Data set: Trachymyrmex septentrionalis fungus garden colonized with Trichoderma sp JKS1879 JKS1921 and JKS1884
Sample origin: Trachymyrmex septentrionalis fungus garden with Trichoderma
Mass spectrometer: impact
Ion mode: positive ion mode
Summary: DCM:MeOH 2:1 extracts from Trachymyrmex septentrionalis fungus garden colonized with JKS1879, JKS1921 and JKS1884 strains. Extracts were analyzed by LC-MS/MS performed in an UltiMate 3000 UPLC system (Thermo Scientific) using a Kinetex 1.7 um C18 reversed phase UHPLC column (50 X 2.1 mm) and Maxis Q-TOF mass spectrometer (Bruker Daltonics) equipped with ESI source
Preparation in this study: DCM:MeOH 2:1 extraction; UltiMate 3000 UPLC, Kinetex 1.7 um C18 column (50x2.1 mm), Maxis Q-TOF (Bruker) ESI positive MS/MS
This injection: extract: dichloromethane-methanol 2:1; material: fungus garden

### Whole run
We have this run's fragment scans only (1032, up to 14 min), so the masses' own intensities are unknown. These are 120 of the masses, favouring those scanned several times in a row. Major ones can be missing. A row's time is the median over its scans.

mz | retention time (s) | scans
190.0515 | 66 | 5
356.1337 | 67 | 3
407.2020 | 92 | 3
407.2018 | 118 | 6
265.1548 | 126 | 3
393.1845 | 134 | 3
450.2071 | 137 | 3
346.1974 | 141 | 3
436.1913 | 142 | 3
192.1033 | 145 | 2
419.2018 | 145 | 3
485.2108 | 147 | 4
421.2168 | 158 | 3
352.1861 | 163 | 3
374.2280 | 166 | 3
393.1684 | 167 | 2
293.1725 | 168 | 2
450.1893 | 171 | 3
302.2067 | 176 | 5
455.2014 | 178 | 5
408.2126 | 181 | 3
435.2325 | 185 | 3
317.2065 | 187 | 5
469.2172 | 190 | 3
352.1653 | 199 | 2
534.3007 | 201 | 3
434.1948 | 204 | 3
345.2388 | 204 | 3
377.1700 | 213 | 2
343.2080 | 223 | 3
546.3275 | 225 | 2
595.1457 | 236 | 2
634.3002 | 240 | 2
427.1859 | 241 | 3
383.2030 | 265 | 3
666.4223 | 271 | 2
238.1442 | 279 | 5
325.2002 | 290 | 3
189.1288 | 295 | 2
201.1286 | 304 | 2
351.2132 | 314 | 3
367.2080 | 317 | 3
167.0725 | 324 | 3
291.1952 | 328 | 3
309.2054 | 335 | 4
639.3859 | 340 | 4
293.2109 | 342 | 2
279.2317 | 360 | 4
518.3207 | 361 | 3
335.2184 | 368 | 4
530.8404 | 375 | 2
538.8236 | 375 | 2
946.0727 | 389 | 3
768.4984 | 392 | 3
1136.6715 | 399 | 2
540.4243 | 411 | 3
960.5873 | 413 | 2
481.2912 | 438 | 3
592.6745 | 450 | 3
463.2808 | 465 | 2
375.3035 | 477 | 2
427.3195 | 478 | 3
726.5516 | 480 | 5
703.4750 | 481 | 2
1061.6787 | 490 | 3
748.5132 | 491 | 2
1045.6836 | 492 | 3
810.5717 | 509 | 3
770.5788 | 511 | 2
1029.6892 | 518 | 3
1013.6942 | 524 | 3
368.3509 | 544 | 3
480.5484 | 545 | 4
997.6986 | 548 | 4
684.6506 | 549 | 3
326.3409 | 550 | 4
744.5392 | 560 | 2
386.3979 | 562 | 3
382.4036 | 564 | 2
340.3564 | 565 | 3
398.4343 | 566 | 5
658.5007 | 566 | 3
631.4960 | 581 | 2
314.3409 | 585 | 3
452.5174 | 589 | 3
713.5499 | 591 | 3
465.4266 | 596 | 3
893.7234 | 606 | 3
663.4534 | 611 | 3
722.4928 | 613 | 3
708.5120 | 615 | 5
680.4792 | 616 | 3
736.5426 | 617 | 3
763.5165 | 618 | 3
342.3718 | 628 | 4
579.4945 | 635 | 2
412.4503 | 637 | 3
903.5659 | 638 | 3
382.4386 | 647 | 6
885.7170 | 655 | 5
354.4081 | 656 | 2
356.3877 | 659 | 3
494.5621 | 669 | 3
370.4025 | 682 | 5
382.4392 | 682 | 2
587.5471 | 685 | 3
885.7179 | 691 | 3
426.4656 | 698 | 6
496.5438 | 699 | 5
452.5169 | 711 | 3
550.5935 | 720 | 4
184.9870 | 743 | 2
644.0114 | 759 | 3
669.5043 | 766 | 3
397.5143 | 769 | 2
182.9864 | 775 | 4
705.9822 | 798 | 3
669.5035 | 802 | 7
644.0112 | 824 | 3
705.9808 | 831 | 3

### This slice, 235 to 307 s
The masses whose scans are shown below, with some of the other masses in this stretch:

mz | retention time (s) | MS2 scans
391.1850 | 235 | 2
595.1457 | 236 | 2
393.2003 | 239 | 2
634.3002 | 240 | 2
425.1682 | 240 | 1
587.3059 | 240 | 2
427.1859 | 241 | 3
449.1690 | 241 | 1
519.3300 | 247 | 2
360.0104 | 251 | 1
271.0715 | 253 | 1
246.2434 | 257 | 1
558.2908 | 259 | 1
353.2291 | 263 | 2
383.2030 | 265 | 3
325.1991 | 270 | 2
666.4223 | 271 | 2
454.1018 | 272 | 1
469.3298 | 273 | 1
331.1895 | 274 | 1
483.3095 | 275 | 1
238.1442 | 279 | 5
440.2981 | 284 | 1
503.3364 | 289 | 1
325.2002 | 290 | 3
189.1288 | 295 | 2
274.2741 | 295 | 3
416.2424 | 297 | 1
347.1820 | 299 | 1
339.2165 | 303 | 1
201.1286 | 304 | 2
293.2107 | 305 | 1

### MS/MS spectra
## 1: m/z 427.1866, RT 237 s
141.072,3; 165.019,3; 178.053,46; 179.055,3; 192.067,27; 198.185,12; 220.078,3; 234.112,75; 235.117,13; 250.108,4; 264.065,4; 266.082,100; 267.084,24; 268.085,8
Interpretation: Best ion formula, uncertain: C23H27N2O6+. A better scan would help confirm this.

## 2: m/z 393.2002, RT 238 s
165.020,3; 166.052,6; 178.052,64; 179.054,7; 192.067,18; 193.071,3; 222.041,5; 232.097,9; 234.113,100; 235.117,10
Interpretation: Best ion formula, uncertain: C20H29N2O6+.

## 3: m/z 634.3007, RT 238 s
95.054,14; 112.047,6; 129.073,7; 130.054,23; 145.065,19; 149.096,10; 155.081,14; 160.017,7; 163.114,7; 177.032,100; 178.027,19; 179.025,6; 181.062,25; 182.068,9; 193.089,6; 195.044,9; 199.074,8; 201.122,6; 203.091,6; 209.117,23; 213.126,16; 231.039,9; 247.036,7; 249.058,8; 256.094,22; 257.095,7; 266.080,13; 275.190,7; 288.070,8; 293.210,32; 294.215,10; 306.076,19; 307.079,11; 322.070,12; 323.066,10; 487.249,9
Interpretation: Best ion formula, uncertain: C28H48N3O11S+.

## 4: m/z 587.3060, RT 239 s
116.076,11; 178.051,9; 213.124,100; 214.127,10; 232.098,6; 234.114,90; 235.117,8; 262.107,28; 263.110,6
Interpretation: Best ion formula, uncertain: C30H43N4O8+. Another ion of the same compound would help confirm this.

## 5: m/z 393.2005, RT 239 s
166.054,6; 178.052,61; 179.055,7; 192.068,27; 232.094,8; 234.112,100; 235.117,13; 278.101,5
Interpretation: Best ion formula, uncertain: C20H29N2O6+.

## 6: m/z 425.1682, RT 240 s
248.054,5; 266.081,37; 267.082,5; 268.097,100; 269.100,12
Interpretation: Best ion formula, uncertain: C23H25N2O6+.

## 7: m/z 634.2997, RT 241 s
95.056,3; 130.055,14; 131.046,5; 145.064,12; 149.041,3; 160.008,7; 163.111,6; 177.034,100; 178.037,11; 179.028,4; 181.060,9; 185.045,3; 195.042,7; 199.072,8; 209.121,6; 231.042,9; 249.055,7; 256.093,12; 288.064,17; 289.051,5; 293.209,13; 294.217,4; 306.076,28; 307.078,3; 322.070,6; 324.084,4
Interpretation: Best ion formula, uncertain: C28H48N3O11S+.

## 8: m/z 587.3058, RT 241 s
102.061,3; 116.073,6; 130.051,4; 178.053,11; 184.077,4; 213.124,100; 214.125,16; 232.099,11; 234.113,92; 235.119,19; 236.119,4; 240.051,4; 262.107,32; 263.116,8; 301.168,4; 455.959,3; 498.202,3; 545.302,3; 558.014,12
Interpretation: Best ion formula, uncertain: C30H43N4O8+. Another ion of the same compound would help confirm this.

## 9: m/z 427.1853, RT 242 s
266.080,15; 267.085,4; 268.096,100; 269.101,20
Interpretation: Best ion formula, uncertain: C23H27N2O6+.

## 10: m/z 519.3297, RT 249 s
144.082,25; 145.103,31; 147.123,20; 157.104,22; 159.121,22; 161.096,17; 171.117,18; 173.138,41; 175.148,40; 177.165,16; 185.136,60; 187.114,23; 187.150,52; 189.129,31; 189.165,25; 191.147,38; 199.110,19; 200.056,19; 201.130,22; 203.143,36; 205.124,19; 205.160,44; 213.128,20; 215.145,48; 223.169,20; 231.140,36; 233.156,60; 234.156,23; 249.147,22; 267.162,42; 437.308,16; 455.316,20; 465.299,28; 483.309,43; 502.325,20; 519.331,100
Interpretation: Best ion formula, uncertain: C30H47O7+.

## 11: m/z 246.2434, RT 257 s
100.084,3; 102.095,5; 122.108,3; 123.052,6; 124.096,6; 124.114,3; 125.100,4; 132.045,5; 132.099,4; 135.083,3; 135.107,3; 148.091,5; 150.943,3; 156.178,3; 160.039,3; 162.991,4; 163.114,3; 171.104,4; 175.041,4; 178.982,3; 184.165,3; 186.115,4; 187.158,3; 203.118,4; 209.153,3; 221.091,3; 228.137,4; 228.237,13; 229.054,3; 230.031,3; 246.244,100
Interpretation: Best ion formula, uncertain: C14H32NO2+.

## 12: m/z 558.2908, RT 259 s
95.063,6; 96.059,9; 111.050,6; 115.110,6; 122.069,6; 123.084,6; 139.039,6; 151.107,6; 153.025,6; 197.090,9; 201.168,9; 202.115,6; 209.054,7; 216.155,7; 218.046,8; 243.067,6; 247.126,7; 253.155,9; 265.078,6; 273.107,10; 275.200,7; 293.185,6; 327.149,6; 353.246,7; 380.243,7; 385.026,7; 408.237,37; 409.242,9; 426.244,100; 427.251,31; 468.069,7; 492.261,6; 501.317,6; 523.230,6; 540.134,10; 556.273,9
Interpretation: Best ion formula, uncertain: C27H44NO11+.

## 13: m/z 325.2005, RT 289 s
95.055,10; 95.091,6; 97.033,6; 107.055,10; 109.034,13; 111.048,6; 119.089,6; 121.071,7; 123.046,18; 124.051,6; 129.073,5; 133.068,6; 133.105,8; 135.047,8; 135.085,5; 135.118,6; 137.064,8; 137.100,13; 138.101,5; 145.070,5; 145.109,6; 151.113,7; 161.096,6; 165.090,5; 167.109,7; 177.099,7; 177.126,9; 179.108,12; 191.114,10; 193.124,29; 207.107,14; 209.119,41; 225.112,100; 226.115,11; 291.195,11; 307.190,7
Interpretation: Best ion formula, uncertain: C18H29O5+.

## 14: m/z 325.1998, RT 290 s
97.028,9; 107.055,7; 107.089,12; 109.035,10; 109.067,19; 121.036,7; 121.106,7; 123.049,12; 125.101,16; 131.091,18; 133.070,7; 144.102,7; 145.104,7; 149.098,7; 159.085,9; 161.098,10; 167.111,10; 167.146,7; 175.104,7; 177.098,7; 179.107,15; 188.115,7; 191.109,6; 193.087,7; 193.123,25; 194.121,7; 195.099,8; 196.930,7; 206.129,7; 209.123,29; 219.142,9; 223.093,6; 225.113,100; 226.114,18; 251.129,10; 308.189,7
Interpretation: Best ion formula, uncertain: C18H29O5+.

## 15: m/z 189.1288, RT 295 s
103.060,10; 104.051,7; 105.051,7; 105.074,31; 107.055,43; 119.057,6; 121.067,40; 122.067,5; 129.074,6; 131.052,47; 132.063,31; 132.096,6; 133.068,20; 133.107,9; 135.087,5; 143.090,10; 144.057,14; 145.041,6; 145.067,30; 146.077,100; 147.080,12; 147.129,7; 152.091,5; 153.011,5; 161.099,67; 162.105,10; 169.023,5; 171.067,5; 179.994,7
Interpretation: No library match. Formula: undetermined. Mass differences fit C2H4 to 161.099, C4H8 to 133.068, C5H8 to 121.067.

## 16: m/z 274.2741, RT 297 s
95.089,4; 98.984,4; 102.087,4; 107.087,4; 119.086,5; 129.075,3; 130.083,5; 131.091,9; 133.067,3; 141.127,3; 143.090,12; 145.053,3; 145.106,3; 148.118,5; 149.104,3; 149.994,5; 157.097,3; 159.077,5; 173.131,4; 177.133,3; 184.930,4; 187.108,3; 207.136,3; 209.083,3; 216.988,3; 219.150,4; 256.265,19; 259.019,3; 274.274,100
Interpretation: Best ion formula, uncertain: C16H36NO2+.

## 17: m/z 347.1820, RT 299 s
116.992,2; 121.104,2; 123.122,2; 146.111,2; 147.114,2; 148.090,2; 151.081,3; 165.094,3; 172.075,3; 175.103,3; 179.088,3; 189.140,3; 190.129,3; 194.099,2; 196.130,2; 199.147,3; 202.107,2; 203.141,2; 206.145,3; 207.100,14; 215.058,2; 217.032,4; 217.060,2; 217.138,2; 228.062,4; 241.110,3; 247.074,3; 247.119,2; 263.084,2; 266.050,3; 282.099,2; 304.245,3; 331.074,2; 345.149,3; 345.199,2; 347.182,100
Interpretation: The ion is C18H28NaO5+. Another ion of the same compound would help confirm this.

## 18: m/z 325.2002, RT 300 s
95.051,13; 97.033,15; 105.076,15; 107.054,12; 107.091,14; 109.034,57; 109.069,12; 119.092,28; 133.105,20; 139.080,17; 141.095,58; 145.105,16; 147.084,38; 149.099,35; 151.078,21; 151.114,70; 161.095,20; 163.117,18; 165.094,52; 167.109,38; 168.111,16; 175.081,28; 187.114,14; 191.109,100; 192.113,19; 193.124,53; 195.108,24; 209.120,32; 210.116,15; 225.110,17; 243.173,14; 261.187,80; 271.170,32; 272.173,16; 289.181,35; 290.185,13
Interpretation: Best ion formula, uncertain: C18H29O5+. A better scan would help confirm this. Some main peaks are unassigned, so the spectrum may be mixed.

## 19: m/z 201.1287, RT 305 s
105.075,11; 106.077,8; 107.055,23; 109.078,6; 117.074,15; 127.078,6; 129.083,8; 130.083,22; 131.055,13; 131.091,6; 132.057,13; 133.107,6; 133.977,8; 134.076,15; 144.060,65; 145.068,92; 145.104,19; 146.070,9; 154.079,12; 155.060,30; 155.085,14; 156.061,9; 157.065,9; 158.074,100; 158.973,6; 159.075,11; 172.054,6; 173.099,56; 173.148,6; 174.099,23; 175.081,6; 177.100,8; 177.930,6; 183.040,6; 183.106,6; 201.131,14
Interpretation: Best ion formula, uncertain: C14H17O+. This spectrum alone may not be enough to confirm it. Some main peaks are unassigned, so the spectrum may be mixed.

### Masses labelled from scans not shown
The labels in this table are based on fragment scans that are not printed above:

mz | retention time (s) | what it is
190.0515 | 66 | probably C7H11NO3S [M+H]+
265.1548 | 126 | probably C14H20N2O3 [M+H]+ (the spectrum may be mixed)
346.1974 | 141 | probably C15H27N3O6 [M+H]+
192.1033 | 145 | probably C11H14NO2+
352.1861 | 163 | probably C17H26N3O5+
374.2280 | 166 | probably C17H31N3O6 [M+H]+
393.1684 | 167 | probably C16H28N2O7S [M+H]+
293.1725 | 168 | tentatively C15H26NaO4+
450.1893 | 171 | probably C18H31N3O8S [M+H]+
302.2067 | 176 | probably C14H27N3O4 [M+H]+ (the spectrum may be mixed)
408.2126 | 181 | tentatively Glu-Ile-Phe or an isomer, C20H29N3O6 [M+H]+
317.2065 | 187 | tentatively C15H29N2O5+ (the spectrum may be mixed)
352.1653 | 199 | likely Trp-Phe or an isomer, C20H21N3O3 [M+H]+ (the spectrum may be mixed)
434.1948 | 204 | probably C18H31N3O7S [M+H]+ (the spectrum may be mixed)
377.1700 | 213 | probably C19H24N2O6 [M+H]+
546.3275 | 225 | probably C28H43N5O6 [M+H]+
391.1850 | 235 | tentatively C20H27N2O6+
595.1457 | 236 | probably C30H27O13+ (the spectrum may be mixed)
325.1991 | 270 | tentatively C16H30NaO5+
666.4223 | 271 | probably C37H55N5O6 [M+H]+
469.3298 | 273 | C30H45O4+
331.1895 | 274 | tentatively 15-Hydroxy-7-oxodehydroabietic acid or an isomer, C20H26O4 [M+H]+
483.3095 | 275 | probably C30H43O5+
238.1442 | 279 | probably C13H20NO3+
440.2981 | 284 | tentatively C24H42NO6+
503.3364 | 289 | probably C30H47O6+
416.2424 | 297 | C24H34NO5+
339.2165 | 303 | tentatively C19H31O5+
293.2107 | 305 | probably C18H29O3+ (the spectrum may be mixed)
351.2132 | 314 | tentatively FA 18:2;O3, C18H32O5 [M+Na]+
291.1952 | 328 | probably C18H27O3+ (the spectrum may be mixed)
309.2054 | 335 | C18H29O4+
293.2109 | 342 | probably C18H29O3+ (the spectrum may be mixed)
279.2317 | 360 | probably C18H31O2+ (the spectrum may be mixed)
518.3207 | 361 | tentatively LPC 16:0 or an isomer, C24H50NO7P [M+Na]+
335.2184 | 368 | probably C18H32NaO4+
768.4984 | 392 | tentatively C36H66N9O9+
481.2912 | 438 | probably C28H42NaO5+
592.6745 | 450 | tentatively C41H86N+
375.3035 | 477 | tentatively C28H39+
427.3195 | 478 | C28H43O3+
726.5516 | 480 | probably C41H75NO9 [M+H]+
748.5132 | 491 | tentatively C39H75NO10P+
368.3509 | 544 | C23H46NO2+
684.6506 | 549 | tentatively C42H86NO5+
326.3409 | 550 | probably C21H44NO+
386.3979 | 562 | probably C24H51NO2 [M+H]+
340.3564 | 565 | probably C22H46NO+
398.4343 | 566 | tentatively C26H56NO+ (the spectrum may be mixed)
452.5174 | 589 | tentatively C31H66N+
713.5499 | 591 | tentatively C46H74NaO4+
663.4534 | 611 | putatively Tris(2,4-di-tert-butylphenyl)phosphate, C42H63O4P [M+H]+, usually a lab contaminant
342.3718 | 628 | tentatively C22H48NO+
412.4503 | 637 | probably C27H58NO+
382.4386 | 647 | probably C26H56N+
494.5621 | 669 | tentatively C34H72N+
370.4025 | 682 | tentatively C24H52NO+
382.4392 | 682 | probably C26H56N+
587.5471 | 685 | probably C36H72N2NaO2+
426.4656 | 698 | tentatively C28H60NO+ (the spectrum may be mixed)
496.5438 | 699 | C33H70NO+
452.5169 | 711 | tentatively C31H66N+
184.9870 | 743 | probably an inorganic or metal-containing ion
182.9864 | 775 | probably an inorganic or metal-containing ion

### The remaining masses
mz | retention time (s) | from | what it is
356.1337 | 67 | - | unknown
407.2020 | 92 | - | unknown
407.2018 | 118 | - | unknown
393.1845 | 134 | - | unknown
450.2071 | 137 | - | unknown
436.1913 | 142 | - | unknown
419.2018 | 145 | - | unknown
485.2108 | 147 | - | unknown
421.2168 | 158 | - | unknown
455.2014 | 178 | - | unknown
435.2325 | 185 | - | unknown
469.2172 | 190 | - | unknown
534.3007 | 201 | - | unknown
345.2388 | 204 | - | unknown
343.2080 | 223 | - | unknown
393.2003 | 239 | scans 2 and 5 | tentatively C20H29N2O6+
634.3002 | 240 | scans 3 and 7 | tentatively C28H48N3O11S+
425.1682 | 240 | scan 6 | tentatively C23H25N2O6+
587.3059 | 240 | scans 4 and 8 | tentatively C30H43N4O8+
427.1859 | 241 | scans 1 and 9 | tentatively C23H27N2O6+
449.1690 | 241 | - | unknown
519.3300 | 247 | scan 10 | tentatively C30H47O7+
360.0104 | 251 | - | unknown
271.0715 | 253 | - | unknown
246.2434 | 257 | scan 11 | tentatively C14H32NO2+
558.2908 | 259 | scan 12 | tentatively C27H44NO11+
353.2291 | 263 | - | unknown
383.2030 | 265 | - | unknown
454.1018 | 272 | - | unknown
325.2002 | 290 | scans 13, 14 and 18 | tentatively C18H29O5+
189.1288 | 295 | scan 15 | unknown
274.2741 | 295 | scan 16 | tentatively C16H36NO2+
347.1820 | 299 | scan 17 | probably C18H28NaO5+
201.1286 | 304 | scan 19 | tentatively C14H17O+ (the spectrum may be mixed)
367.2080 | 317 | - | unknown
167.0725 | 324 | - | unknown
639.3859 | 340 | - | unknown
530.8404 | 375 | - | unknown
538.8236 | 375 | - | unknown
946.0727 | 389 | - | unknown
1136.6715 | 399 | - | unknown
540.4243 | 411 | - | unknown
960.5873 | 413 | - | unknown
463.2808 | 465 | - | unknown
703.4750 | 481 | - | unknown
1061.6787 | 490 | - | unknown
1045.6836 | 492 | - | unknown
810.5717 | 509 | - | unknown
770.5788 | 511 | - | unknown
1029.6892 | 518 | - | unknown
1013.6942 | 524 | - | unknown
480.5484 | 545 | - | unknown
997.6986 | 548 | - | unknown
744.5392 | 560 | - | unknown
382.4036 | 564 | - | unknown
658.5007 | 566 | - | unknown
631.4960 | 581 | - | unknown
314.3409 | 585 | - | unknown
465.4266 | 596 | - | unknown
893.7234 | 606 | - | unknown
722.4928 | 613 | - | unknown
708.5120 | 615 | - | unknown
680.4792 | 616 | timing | probably [M+NH4]+ of the molecule that gives 663.4534 (putatively Tris(2,4-di-tert-butylphenyl)phosphate), usually a lab contaminant
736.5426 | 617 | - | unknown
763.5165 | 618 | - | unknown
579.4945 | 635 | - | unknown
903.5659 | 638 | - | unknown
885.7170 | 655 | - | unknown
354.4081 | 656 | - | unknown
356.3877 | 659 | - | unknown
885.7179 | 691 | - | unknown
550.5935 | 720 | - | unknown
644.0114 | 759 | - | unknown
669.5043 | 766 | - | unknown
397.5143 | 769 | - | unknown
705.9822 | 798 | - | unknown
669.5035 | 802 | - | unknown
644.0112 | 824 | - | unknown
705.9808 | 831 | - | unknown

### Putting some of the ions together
- At 611 s, 2 masses probably come from one molecule, putatively Tris(2,4-di-tert-butylphenyl)phosphate (C42H63O4P), usually a lab contaminant: 663.4534 [M+H]+ and 680.4792 [M+NH4]+.